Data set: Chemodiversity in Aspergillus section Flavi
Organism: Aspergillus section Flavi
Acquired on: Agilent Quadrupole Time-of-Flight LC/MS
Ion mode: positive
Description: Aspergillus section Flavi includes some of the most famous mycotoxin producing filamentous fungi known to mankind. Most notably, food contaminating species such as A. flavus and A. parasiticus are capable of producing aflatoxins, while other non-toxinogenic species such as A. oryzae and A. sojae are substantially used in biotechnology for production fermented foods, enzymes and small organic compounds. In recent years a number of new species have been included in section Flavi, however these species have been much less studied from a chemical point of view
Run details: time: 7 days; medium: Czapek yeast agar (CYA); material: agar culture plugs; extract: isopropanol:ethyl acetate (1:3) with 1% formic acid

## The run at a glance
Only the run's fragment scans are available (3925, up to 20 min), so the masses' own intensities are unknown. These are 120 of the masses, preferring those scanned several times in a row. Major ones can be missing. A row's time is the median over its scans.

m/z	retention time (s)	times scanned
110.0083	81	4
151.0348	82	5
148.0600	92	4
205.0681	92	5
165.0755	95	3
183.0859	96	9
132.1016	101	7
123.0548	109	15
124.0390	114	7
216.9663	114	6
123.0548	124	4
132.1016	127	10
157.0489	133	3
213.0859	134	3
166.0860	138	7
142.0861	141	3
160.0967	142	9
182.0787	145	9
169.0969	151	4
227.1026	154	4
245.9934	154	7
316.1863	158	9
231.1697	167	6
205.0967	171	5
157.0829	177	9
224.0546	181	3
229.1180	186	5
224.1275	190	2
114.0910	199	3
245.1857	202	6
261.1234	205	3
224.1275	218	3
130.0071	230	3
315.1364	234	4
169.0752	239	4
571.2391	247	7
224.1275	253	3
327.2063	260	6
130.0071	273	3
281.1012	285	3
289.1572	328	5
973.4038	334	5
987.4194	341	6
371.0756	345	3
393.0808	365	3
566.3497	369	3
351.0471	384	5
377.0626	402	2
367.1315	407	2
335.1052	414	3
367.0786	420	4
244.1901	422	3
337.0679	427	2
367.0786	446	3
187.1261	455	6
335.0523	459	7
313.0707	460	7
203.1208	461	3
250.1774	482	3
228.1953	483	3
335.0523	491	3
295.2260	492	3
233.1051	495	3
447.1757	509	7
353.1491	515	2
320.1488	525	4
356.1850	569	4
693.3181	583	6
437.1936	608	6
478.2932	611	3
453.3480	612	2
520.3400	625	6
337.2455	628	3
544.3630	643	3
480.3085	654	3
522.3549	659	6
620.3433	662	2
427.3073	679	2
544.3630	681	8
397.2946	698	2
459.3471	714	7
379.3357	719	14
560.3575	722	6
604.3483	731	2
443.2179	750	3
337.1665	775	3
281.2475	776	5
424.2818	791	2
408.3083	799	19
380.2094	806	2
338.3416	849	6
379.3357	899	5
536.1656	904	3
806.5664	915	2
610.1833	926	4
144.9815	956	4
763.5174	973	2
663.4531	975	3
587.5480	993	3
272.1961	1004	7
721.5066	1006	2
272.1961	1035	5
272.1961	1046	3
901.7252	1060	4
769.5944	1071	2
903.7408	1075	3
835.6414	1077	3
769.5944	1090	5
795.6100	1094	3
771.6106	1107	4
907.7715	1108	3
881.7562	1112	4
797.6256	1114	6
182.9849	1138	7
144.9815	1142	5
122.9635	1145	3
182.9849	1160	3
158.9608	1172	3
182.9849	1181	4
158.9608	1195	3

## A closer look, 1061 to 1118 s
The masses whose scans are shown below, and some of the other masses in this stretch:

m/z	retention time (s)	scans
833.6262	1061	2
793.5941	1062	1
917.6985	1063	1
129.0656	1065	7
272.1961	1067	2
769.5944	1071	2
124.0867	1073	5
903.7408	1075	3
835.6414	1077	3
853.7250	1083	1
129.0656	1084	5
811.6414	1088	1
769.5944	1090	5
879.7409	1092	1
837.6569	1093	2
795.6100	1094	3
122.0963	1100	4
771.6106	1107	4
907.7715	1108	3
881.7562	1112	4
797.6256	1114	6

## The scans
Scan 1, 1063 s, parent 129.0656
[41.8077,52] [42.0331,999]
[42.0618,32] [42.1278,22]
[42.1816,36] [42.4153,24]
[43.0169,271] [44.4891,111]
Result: Ion formula probably C5H9N2O2+.
Peak formulas, by exact mass:
  42.0331 C2H4N+ (C3H5NO2 lost)
  43.0169 C2H3O+ (C3H6N2O lost)

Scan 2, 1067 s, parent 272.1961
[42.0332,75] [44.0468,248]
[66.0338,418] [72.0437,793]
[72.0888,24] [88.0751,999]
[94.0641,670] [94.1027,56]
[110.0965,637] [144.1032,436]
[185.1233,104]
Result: Fragments with one fitting formula: 110.0965 C7H12N+, 88.0751 C4H10NO+, 72.0437 C3H6NO+, 66.0338 C4H4N+, 42.0332 C2H4N+.

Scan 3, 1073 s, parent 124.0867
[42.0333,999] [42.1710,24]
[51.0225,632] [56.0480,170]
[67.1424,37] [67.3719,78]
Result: Ion C6H10N3+, likely [M+H]+ of C6H9N3; structure open.
Peak formulas, by exact mass:
  42.0333 C2H4N+ (C4H6N2 lost)
  51.0225 C4H3+ (C2H7N3 lost)
Structure candidates for C6H9N3 [M+H]+, most likely first:
  1,5,8,8a-tetrahydroimidazo[1,2-a]pyrimidine, C1=CNC2NC=CN2C1 0.08
  1,2,3,4-tetrahydrocyclopenta[c]pyrazol-3-amine, NC1NNC2=C1CC=C2 0.04
  2-[ethenyl(ethyl)hydrazinylidene]acetonitrile, C=CN(CC)N=CC#N 0.03
  other 0.85

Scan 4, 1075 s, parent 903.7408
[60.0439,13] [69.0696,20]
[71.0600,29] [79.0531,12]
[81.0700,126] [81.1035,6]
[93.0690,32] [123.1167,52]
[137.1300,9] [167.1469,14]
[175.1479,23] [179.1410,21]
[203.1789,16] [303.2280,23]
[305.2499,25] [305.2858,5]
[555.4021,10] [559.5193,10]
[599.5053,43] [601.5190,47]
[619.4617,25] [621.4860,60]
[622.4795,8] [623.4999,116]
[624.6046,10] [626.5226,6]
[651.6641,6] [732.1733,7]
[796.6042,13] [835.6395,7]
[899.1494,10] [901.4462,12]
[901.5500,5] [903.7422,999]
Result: Ion formula probably C59H99O6+.
Peak formulas, by exact mass:
  69.0696 C5H9+
  79.0531 C6H7+
  81.0700 C6H9+
  93.0690 C7H9+
  123.1167 C9H15+
  175.1479 C13H19+
  203.1789 C15H23+
  555.4021 C35H55O5+
  601.5190 C39H69O4+
  621.4860 C41H65O4+
  623.4999 C41H67O4+
  651.6641 C43H87O3+
  903.7422 C59H99O6+ (precursor)

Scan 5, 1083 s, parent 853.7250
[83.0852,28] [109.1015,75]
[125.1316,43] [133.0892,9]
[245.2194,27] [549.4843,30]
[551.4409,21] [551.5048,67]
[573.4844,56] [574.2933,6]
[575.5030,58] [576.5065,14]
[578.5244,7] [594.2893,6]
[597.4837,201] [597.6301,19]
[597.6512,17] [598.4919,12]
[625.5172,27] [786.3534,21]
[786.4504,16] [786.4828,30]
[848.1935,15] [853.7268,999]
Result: Ion formula probably C55H97O6+.

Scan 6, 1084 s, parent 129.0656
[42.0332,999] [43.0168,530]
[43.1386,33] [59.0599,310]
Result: Ion formula probably C5H9N2O2+.
Peak formulas, by exact mass:
  42.0332 C2H4N+ (C3H5NO2 lost)
  43.0168 C2H3O+ (C3H6N2O lost)
  59.0599 C2H7N2+ (C3H2O2 lost)
Structure candidates, most likely first:
  CC(=O)NCC(N)C(=O)O as [M+H-H2O]+ 0.09
  N-(2-oxoazetidin-3-yl)acetamide, CC(=O)NC1CNC1=O as [M+H]+ 0.04
  other 0.87

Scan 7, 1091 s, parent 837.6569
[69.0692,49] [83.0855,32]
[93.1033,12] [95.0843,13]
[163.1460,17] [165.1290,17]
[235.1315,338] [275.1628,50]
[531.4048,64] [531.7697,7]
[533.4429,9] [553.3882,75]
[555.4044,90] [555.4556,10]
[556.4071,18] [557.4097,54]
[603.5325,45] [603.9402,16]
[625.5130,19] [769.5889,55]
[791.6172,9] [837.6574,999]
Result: Fragments with one fitting formula: 83.0855 C6H11+, 69.0692 C5H9+.

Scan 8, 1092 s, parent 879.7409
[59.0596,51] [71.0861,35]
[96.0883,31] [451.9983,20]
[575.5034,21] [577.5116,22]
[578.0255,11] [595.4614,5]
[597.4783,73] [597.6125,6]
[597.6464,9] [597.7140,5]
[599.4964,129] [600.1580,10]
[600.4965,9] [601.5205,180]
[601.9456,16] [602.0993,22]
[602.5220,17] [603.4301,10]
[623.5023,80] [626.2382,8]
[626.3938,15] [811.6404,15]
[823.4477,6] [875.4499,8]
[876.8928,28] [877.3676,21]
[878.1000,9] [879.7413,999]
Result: Ion formula probably C57H99O6+.

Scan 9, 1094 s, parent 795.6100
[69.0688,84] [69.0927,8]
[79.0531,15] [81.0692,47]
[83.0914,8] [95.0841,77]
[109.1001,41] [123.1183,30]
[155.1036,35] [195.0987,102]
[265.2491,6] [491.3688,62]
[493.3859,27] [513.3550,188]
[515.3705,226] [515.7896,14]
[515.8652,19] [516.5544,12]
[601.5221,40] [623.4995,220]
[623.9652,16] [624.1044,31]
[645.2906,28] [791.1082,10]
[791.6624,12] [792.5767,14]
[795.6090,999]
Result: Ion formula probably C48H84NaO7+.
Peak formulas, by exact mass:
  69.0688 C5H9+
  79.0531 C6H7+
  81.0692 C6H9+
  109.1001 C8H13+
  155.1036 C7H16NaO2+
  195.0987 C9H16NaO3+
  491.3688 C28H52NaO5+
  623.4995 C39H68NaO4+
  795.6090 C48H84NaO7+ (precursor)

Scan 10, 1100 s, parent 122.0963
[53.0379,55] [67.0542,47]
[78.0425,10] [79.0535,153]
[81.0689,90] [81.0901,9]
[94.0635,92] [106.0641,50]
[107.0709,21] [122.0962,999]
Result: Composition C8H12N+; not identified further.
Peak formulas, by exact mass:
  53.0379 C4H5+ (C4H7N lost)
  67.0542 C5H7+ (C3H5N lost)
  79.0535 C6H7+ (C2H5N lost)
  81.0689 C6H9+ (C2H3N lost)
  106.0641 C7H8N+ (CH4 lost)
  122.0962 C8H12N+ (precursor)

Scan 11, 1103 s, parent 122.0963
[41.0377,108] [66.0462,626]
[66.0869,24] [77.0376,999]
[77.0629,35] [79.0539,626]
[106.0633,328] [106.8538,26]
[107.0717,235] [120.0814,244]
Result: Ion C8H12N+, likely [M+H]+ of C8H11N; structure open. Likely class: Pyridines and derivatives.
Peak formulas, by exact mass:
  41.0377 C3H5+ (C5H7N lost)
  77.0376 C6H5+ (C2H7N lost)
  79.0539 C6H7+ (C2H5N lost)
  107.0717 C7H9N+•
Structure candidates for C8H11N [M+H]+, most likely first:
  2,4,6-Trimethylpyridine, Cc1cc(C)nc(C)c1 0.25
  2,3,6-trimethylpyridine, Cc1ccc(C)c(C)n1 0.06
  other 0.69

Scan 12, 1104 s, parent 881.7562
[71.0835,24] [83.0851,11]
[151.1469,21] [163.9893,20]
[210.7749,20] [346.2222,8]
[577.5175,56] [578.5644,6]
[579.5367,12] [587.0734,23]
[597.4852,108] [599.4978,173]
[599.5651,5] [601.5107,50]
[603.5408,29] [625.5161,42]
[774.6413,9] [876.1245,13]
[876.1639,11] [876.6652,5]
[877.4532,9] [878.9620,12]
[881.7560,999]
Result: Ion formula probably C57H101O6+.

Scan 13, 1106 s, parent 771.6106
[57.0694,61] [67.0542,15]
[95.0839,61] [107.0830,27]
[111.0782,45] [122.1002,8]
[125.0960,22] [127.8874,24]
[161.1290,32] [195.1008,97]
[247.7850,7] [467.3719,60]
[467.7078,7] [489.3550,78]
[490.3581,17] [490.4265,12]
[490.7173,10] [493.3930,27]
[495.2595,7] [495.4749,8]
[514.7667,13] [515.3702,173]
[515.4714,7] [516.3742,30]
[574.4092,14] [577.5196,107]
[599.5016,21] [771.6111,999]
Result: Ion formula probably C46H84NaO7+.
Peak formulas, by exact mass:
  57.0694 C4H9+
  67.0542 C5H7+
  111.0782 C5H12NaO+
  125.0960 C8H13O+
  195.1008 C11H15O3+
  467.3719 C28H51O5+
  495.4749 C32H63O3+
  515.3702 C30H52NaO5+
  577.5196 C37H69O4+
  771.6111 C46H84NaO7+ (precursor)

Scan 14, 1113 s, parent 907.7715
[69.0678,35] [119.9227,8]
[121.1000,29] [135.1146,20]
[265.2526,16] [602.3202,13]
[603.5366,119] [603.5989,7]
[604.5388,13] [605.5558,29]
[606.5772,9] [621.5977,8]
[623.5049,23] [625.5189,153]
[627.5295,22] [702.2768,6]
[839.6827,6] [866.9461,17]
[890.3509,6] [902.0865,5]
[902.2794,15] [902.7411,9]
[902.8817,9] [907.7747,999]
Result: Ion formula probably C57H104NaO6+.
Peak formulas, by exact mass:
  121.1000 C9H13+
  265.2526 C18H33O+
  621.5977 C44H77O+
  625.5189 C41H69O4+
  627.5295 C39H72NaO4+
  907.7747 C57H104NaO6+ (precursor)

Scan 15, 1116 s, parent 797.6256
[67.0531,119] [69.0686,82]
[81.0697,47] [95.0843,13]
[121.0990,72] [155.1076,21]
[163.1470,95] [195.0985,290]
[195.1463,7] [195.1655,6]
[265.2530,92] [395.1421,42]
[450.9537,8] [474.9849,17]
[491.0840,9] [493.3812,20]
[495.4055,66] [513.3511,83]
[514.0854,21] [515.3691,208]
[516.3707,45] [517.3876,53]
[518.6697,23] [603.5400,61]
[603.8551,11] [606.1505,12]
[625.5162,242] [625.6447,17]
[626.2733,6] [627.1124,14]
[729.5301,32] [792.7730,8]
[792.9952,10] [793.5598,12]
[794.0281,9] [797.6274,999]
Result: Ion formula probably C48H86NaO7+.
Peak formulas, by exact mass:
  67.0531 C5H7+
  81.0697 C6H9+
  163.1470 C12H19+
  195.0985 C9H16NaO3+
  265.2530 C18H33O+
  515.3691 C30H52NaO5+
  517.3876 C32H53O5+
  797.6274 C48H86NaO7+ (precursor)

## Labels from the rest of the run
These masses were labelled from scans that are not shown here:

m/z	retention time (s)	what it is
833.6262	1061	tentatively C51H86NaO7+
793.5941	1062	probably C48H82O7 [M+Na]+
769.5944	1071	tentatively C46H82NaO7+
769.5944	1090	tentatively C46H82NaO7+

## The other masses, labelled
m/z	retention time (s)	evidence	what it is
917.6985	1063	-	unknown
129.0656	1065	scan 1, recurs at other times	tentatively C5H9N2O2+ (perhaps background, or a peak's tail)
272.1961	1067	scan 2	unknown
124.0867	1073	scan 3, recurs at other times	probably C6H9N3 [M+H]+ (perhaps background, or a peak's tail)
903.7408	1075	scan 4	tentatively C59H99O6+
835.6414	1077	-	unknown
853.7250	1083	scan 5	tentatively C55H97O6+
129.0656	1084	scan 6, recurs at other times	tentatively C5H9N2O2+ (perhaps background, or a peak's tail)
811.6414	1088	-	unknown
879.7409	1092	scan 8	tentatively C57H99O6+
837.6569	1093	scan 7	unknown
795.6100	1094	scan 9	tentatively C48H84NaO7+
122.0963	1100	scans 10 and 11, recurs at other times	probably C8H11N [M+H]+ (perhaps background, or a peak's tail)
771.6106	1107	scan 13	tentatively C46H84NaO7+
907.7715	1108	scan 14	tentatively C57H104NaO6+
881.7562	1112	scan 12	tentatively C57H101O6+
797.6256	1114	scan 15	tentatively C48H86NaO7+